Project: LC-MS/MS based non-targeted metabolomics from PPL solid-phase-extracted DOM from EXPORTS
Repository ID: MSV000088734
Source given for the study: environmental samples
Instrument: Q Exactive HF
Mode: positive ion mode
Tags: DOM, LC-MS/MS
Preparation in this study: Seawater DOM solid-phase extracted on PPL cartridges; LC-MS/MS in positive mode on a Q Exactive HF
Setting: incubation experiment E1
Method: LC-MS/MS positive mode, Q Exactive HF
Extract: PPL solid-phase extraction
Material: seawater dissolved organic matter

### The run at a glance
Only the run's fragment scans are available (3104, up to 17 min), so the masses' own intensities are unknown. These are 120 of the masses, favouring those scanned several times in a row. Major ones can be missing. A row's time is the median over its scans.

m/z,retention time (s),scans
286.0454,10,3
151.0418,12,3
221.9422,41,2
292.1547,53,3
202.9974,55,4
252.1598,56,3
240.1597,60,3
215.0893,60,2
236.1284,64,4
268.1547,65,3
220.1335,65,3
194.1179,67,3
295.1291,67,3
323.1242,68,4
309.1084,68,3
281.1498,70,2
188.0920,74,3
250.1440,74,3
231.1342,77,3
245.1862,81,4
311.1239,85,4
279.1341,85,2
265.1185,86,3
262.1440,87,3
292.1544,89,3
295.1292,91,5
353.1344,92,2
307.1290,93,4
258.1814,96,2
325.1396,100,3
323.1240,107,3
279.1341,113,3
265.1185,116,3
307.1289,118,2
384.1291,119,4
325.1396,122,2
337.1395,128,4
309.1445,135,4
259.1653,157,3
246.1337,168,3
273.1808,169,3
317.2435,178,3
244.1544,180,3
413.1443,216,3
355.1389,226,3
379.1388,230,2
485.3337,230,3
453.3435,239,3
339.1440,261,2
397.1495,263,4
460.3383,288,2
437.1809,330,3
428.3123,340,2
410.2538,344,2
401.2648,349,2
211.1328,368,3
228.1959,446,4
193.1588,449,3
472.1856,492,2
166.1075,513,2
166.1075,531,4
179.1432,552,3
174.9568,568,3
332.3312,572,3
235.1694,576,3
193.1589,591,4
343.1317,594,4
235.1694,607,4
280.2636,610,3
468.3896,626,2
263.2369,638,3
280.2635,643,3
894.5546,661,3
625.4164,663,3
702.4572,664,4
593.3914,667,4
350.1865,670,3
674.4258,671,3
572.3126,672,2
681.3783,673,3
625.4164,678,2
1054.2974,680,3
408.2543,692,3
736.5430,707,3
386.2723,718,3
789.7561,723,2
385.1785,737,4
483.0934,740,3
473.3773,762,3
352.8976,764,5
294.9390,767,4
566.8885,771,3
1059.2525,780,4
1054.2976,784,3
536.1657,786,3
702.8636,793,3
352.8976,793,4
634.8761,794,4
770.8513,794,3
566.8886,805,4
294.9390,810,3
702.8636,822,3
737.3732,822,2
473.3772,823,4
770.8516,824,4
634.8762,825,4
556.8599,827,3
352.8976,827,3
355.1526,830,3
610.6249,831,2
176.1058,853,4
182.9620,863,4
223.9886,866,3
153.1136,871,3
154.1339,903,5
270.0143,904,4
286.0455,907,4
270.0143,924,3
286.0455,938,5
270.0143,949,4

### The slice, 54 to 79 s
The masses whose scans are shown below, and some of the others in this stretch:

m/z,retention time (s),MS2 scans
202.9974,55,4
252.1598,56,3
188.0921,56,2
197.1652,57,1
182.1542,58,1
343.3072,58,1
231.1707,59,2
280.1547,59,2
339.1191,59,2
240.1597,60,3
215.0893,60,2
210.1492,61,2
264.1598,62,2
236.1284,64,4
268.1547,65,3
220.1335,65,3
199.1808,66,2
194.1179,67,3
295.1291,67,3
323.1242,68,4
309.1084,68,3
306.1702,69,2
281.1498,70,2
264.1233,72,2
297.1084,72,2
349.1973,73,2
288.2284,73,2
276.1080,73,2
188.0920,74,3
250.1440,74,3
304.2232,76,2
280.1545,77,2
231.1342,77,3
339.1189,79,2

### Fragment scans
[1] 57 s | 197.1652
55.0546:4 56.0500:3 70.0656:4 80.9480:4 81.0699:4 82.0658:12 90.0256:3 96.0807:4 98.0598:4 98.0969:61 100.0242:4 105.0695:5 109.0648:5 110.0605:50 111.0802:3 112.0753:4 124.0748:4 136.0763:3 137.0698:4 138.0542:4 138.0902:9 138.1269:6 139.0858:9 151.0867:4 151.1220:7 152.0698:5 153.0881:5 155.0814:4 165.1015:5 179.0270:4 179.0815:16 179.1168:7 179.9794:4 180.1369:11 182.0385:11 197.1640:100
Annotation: Tentative composition C11H21N2O+. This ion alone may not settle the call.
Assigned peaks:
m/z 55.0546 C4H7+ (C7H14N2O lost)
m/z 56.0500 C3H6N+ (C8H15NO lost)
m/z 70.0656 C4H8N+ (C7H13NO lost)
m/z 81.0699 C6H9+ (C5H12N2O lost)
m/z 82.0658 C5H8N+ (C6H13NO lost)
m/z 96.0807 C6H10N+ (C5H11NO lost)
m/z 98.0598 C5H8NO+ (C6H13N lost)
m/z 98.0969 C6H12N+ (C5H9NO lost)
m/z 105.0695 C8H9+
m/z 109.0648 C7H9O+ (C4H12N2 lost)
m/z 110.0605 C6H8NO+ (C5H13N lost)
m/z 111.0802 C7H11O+ (C4H10N2 lost)
m/z 112.0753 C6H10NO+ (C5H11N lost)
m/z 197.1640 C11H21N2O+ (precursor)

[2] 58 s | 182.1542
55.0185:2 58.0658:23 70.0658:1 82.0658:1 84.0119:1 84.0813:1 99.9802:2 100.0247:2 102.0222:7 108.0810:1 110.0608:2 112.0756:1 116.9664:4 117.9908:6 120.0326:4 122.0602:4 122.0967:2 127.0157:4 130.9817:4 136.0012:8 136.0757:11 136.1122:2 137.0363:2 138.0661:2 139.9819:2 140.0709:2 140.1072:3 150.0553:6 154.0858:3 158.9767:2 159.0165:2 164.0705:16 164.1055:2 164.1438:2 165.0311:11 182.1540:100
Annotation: Precursor loses C3H6 to 140.1072. Fragments with one fitting formula: 164.1438 C11H18N+, 140.1072 C8H14NO+, 136.1122 C9H14N+, 122.0967 C8H12N+, 112.0756 C6H10NO+, 110.0608 C6H8NO+, 108.0810 C7H10N+, 84.0813 C5H10N+, 82.0658 C5H8N+, 70.0658 C4H8N+, 55.0185 C3H3O+. No formula scored well. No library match.

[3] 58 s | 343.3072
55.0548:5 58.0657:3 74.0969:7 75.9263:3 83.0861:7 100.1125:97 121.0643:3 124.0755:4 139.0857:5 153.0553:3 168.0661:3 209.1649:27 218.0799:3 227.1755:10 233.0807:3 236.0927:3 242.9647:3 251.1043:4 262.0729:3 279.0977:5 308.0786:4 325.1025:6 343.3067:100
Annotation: Fragments with one fitting formula: 100.1125 C6H14N+, 83.0861 C6H11+, 74.0969 C4H12N+, 55.0548 C4H7+. No formula scored well. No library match.

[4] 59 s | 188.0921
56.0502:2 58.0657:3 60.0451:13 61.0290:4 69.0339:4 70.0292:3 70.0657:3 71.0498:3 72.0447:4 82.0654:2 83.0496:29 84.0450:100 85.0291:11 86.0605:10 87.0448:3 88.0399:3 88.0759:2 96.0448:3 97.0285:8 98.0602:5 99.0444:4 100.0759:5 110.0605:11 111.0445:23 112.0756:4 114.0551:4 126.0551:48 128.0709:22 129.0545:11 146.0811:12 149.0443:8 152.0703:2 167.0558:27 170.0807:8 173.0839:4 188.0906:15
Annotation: The ion is C8H14NO4+. Class: Organooxygen compounds.
Assigned peaks:
m/z 60.0451 C2H6NO+ (C6H8O3 lost)
m/z 61.0290 C2H5O2+ (C6H9NO2 lost)
m/z 72.0447 C3H6NO+ (C5H8O3 lost)
m/z 83.0496 C5H7O+ (C3H7NO3 lost)
m/z 84.0450 C4H6NO+ (C4H8O3 lost)
m/z 85.0291 C4H5O2+ (C4H9NO2 lost)
m/z 86.0605 C4H8NO+ (C4H6O3 lost)
m/z 97.0285 C5H5O2+ (C3H9NO2 lost)
m/z 98.0602 C5H8NO+ (C3H6O3 lost)
m/z 99.0444 C5H7O2+ (C3H7NO2 lost)
m/z 100.0759 C5H10NO+ (C3H4O3 lost)
m/z 110.0605 C6H8NO+ (C2H6O3 lost)
m/z 111.0445 C6H7O2+ (C2H7NO2 lost)
m/z 114.0551 C5H8NO2+ (C3H6O2 lost)
m/z 126.0551 C6H8NO2+ (C2H6O2 lost)
m/z 128.0709 C6H10NO2+ (C2H4O2 lost)
m/z 129.0545 C6H9O3+ (C2H5NO lost)
m/z 146.0811 C6H12NO3+ (C2H2O lost)
m/z 170.0807 C8H12NO3+ (H2O lost)
m/z 188.0906 C8H14NO4+ (precursor)

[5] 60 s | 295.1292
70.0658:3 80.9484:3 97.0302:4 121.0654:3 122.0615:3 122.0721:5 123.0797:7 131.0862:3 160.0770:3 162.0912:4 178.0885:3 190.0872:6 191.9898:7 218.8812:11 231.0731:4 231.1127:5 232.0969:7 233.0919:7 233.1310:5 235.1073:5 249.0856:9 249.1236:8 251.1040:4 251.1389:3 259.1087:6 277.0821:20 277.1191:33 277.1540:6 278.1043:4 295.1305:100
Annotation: The ion is C14H19N2O5+.
Assigned peaks:
m/z 70.0658 C4H8N+
m/z 121.0654 C8H9O+ (C6H10N2O4 lost)
m/z 122.0721 C8H10O+•
m/z 131.0862 C10H11+ (C4H8N2O5 lost)
m/z 160.0770 C10H10NO+ (C4H9NO4 lost)
m/z 162.0912 C10H12NO+ (C4H7NO4 lost)
m/z 190.0872 C11H12NO2+ (C3H7NO3 lost)
m/z 231.1127 C13H15N2O2+ (CH2O2 + H2O lost)
m/z 232.0969 C13H14NO3+ (CH5NO2 lost)
m/z 233.0919 C12H13N2O3+ (C2H6O2 lost)
m/z 249.1236 C13H17N2O3+ (CH2O2 lost)
m/z 251.1040 C12H15N2O4+ (C2H4O lost)
m/z 251.1389 C13H19N2O3+ (CO2 lost)
m/z 259.1087 C14H15N2O3+ (2 H2O lost)
m/z 277.1191 C14H17N2O4+ (H2O lost)
m/z 295.1305 C14H19N2O5+ (precursor)

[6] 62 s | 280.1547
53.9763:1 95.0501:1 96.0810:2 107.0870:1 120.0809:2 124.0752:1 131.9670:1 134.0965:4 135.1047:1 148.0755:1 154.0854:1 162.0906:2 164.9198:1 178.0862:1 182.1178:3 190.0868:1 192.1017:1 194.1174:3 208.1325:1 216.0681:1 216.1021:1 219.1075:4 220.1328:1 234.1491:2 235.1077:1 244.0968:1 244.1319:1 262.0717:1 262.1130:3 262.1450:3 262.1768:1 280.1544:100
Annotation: The ion is C15H22NO4+.
Assigned peaks:
m/z 95.0501 C6H7O+ (C9H15NO3 lost)
m/z 96.0810 C6H10N+ (C9H12O4 lost)
m/z 120.0809 C8H10N+ (C7H12O4 lost)
m/z 124.0752 C7H10NO+ (C8H12O3 lost)
m/z 134.0965 C9H12N+ (C6H10O4 lost)
m/z 135.1047 C9H13N+•
m/z 148.0755 C9H10NO+ (C6H12O3 lost)
m/z 178.0862 C10H12NO2+ (C5H10O2 lost)
m/z 182.1178 C10H16NO2+ (C5H6O2 lost)
m/z 190.0868 C11H12NO2+ (C4H10O2 lost)
m/z 192.1017 C11H14NO2+ (C4H8O2 lost)
m/z 194.1174 C11H16NO2+ (C4H6O2 lost)
m/z 216.1021 C13H14NO2+
m/z 234.1491 C14H20NO2+ (CH2O2 lost)
m/z 262.1450 C15H20NO3+ (H2O lost)
m/z 280.1544 C15H22NO4+ (precursor)

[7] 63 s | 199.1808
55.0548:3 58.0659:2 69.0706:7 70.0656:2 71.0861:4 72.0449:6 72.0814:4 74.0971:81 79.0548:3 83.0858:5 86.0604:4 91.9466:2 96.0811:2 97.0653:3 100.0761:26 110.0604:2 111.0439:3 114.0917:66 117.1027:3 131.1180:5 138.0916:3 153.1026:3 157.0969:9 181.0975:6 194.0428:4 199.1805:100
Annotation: Ion C11H23N2O+, likely [M+H]+ of C11H22N2O; structure open.
Assigned peaks:
m/z 69.0706 C5H9+ (C6H14N2O lost)
m/z 71.0861 C5H11+ (C6H12N2O lost)
m/z 72.0449 C3H6NO+ (C8H17N lost)
m/z 72.0814 C4H10N+ (C7H13NO lost)
m/z 74.0971 C4H12N+ (C7H11NO lost)
m/z 79.0548 C6H7+
m/z 83.0858 C6H11+ (C5H12N2O lost)
m/z 86.0604 C4H8NO+ (C7H15N lost)
m/z 100.0761 C5H10NO+ (C6H13N lost)
m/z 114.0917 C6H12NO+ (C5H11N lost)
m/z 131.1180 C6H15N2O+ (C5H8 lost)
m/z 199.1805 C11H23N2O+ (precursor)

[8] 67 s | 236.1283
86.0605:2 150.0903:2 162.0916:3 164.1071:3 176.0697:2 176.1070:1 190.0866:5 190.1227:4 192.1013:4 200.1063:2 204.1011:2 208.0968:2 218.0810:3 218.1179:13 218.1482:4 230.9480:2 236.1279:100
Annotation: The ion is C13H18NO3+.
Assigned peaks:
m/z 86.0605 C4H8NO+ (C9H10O2 lost)
m/z 162.0916 C10H12NO+ (C3H6O2 lost)
m/z 164.1071 C10H14NO+ (C3H4O2 lost)
m/z 176.1070 C11H14NO+ (C2H4O2 lost)
m/z 190.0866 C11H12NO2+ (C2H6O lost)
m/z 190.1227 C12H16NO+ (CH2O2 lost)
m/z 208.0968 C11H14NO3+ (C2H4 lost)
m/z 218.1179 C13H16NO2+ (H2O lost)
m/z 236.1279 C13H18NO3+ (precursor)

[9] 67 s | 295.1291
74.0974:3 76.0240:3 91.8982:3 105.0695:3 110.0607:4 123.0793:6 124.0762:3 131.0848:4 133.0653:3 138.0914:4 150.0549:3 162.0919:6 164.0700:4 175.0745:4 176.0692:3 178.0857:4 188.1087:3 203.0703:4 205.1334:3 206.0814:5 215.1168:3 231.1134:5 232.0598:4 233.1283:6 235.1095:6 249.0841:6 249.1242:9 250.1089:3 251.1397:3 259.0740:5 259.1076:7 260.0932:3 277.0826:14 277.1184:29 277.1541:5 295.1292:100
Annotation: The ion is C14H19N2O5+.
Assigned peaks:
m/z 74.0974 C4H12N+
m/z 105.0695 C8H9+ (C6H10N2O5 lost)
m/z 110.0607 C6H8NO+ (C8H11NO4 lost)
m/z 124.0762 C7H10NO+ (C7H9NO4 lost)
m/z 133.0653 C9H9O+ (C5H10N2O4 lost)
m/z 138.0914 C8H12NO+ (C6H7NO4 lost)
m/z 150.0549 C8H8NO2+ (C6H11NO3 lost)
m/z 162.0919 C10H12NO+ (C4H7NO4 lost)
m/z 203.0703 C12H11O3+ (C2H8N2O2 lost)
m/z 205.1334 C12H17N2O+ (C2H2O4 lost)
m/z 206.0814 C11H12NO3+ (C3H7NO2 lost)
m/z 231.1134 C13H15N2O2+ (CH2O2 + H2O lost)
m/z 233.1283 C13H17N2O2+ (CH2O3 lost)
m/z 249.1242 C13H17N2O3+ (CH2O2 lost)
m/z 250.1089 C13H16NO4+ (CH3NO lost)
m/z 251.1397 C13H19N2O3+ (CO2 lost)
m/z 259.1076 C14H15N2O3+ (2 H2O lost)
m/z 260.0932 C14H14NO4+ (H2O + NH3 lost)
m/z 277.1184 C14H17N2O4+ (H2O lost)
m/z 295.1292 C14H19N2O5+ (precursor)

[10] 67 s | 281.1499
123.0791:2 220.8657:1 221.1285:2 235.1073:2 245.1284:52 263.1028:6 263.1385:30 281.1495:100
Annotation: The ion is C14H21N2O4+.
Assigned peaks:
m/z 221.1285 C12H17N2O2+ (C2H4O2 lost)
m/z 245.1284 C14H17N2O2+ (2 H2O lost)
m/z 281.1495 C14H21N2O4+ (precursor)
Candidates for C14H20N2O4 [M+H]+, with the chance of each:
0.16 NCCCC(NC(Cc1ccccc1)C(=O)O)C(=O)O
0.09 2,5-bis(propylamino)terephthalic acid, CCCNc1cc(C(=O)O)c(NCCC)cc1C(=O)O
0.75 something else

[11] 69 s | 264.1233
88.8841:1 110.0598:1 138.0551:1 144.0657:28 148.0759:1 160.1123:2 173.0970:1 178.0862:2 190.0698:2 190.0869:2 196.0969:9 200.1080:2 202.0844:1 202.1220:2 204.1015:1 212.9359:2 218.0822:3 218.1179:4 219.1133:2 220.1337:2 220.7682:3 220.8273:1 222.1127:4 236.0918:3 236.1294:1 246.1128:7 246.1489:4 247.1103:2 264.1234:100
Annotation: Ion C14H18NO4+, likely [M+H]+ of C14H17NO4; structure open.
Assigned peaks:
m/z 110.0598 C6H8NO+ (C8H10O3 lost)
m/z 138.0551 C7H8NO2+ (C7H10O2 lost)
m/z 144.0657 C6H10NO3+ (C8H8O lost)
m/z 148.0759 C9H10NO+ (C5H8O3 lost)
m/z 160.1123 C11H14N+ (C3H4O4 lost)
m/z 173.0970 C12H13O+ (C2H5NO3 lost)
m/z 178.0862 C10H12NO2+ (C4H6O2 lost)
m/z 190.0869 C11H12NO2+ (C3H6O2 lost)
m/z 196.0969 C10H14NO3+ (C4H4O lost)
m/z 200.1080 C13H14NO+ (CH2O2 + H2O lost)
m/z 218.0822 C12H12NO3+ (C2H6O lost)
m/z 218.1179 C13H16NO2+ (CH2O2 lost)
m/z 220.1337 C13H18NO2+ (CO2 lost)
m/z 222.1127 C12H16NO3+ (C2H2O lost)
m/z 236.0918 C12H14NO4+ (C2H4 lost)
m/z 236.1294 C13H18NO3+ (CO lost)
m/z 246.1128 C14H16NO3+ (H2O lost)
m/z 264.1234 C14H18NO4+ (precursor)

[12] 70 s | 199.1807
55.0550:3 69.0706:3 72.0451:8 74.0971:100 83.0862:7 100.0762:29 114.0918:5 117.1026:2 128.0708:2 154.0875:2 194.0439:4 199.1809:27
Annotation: Ion C11H23N2O+, likely [M+H]+ of C11H22N2O; structure open. Class: Organic carbonic acids and derivatives.
Assigned peaks:
m/z 72.0451 C3H6NO+ (C8H17N lost)
m/z 74.0971 C4H12N+ (C7H11NO lost)
m/z 83.0862 C6H11+ (C5H12N2O lost)
m/z 100.0762 C5H10NO+ (C6H13N lost)
m/z 114.0918 C6H12NO+ (C5H11N lost)
m/z 199.1809 C11H23N2O+ (precursor)
Candidates for C11H22N2O [M+H]+, with the chance of each:
0.20 3-cyclohexyl-1,1-diethylurea, CCN(CC)C(=O)NC1CCCCC1
0.80 something else

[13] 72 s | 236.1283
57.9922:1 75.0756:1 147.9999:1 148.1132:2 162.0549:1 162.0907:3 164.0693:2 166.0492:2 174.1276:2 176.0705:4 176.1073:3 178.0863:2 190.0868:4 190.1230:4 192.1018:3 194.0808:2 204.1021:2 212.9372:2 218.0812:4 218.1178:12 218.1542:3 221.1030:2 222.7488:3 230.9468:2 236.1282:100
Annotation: The ion is C13H18NO3+.
Assigned peaks:
m/z 57.9922 CNO2+ (C12H18O lost)
m/z 148.1132 C10H14N+ (C3H4O3 lost)
m/z 162.0549 C9H8NO2+ (C4H10O lost)
m/z 174.1276 C12H16N+ (CH2O3 lost)
m/z 176.0705 C10H10NO2+ (C3H8O lost)
m/z 176.1073 C11H14NO+ (C2H4O2 lost)
m/z 178.0863 C10H12NO2+ (C3H6O lost)
m/z 190.0868 C11H12NO2+ (C2H6O lost)
m/z 190.1230 C12H16NO+ (CH2O2 lost)
m/z 192.1018 C11H14NO2+ (C2H4O lost)
m/z 194.0808 C10H12NO3+ (C3H6 lost)
m/z 204.1021 C12H14NO2+ (CH4O lost)
m/z 218.1178 C13H16NO2+ (H2O lost)
m/z 236.1282 C13H18NO3+ (precursor)

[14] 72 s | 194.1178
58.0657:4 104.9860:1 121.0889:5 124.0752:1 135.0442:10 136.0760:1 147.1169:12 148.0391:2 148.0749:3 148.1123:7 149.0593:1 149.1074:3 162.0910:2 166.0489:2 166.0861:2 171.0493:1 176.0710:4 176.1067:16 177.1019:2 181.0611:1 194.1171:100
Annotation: The ion is C11H16NO2+.
Assigned peaks:
m/z 58.0657 C3H8N+ (C8H8O2 lost)
m/z 121.0889 C8H11N+•
m/z 124.0752 C7H10NO+ (C4H6O lost)
m/z 135.0442 C8H7O2+ (C3H9N lost)
m/z 136.0760 C8H10NO+ (C3H6O lost)
m/z 148.1123 C10H14N+ (CH2O2 lost)
m/z 149.0593 C9H9O2+ (C2H7N lost)
m/z 162.0910 C10H12NO+ (CH4O lost)
m/z 166.0861 C9H12NO2+ (C2H4 lost)
m/z 176.1067 C11H14NO+ (H2O lost)
m/z 194.1171 C11H16NO2+ (precursor)

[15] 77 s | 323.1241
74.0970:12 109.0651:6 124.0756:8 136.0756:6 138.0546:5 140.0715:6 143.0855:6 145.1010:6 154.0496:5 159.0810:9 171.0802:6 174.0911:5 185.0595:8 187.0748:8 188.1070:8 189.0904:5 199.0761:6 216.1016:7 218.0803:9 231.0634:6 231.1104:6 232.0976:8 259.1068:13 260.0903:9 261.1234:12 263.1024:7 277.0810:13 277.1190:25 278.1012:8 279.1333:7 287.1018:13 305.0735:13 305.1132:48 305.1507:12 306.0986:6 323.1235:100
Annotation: The ion is C15H19N2O6+.
Assigned peaks:
m/z 74.0970 C4H12N+
m/z 109.0651 C7H9O+
m/z 124.0756 C7H10NO+ (C8H9NO5 lost)
m/z 136.0756 C8H10NO+ (C7H9NO5 lost)
m/z 138.0546 C7H8NO2+ (C8H11NO4 lost)
m/z 140.0715 C7H10NO2+ (C8H9NO4 lost)
m/z 143.0855 C11H11+ (C4H8N2O6 lost)
m/z 145.1010 C11H13+ (C4H6N2O6 lost)
m/z 154.0496 C7H8NO3+ (C8H11NO3 lost)
m/z 159.0810 C11H11O+ (C4H8N2O5 lost)
m/z 171.0802 C12H11O+ (C3H8N2O5 lost)
m/z 174.0911 C11H12NO+ (C4H7NO5 lost)
m/z 185.0595 C12H9O2+ (C3H10N2O4 lost)
m/z 188.1070 C12H14NO+ (C3H5NO5 lost)
m/z 199.0761 C13H11O2+ (C2H8N2O4 lost)
m/z 216.1016 C13H14NO2+ (C2H5NO4 lost)
m/z 232.0976 C13H14NO3+ (C2H5NO3 lost)
m/z 259.1068 C11H17NO6+•
m/z 261.1234 C14H17N2O3+ (CH2O3 lost)
m/z 277.1190 C14H17N2O4+ (CH2O2 lost)
m/z 305.1132 C15H17N2O5+ (H2O lost)
m/z 306.0986 C15H16NO6+ (NH3 lost)
m/z 323.1235 C15H19N2O6+ (precursor)

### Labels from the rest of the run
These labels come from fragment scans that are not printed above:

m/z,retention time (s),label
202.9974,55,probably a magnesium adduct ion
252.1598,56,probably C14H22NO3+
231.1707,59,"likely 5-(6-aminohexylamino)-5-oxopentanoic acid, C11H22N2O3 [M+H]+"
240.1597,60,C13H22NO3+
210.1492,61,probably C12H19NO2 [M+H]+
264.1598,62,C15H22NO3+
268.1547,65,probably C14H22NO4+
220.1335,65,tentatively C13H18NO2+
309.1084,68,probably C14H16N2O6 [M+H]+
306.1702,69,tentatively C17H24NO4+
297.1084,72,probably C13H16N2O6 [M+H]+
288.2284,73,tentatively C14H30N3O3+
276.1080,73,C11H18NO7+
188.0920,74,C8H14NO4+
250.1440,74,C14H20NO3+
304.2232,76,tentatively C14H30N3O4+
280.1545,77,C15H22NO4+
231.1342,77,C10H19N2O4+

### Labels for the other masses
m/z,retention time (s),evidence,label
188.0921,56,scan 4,C8H14NO4+
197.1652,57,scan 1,tentatively C11H21N2O+
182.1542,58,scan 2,unlabelled
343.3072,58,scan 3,unlabelled
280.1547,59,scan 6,C15H22NO4+
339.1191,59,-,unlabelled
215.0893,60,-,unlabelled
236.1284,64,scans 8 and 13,C13H18NO3+
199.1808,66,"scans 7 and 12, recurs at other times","probably C11H22N2O [M+H]+ (perhaps background, or a peak's tail)"
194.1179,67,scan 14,C11H16NO2+
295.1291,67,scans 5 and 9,C14H19N2O5+
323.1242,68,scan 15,C15H19N2O6+
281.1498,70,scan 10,C14H21N2O4+
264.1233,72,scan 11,probably C14H17NO4 [M+H]+
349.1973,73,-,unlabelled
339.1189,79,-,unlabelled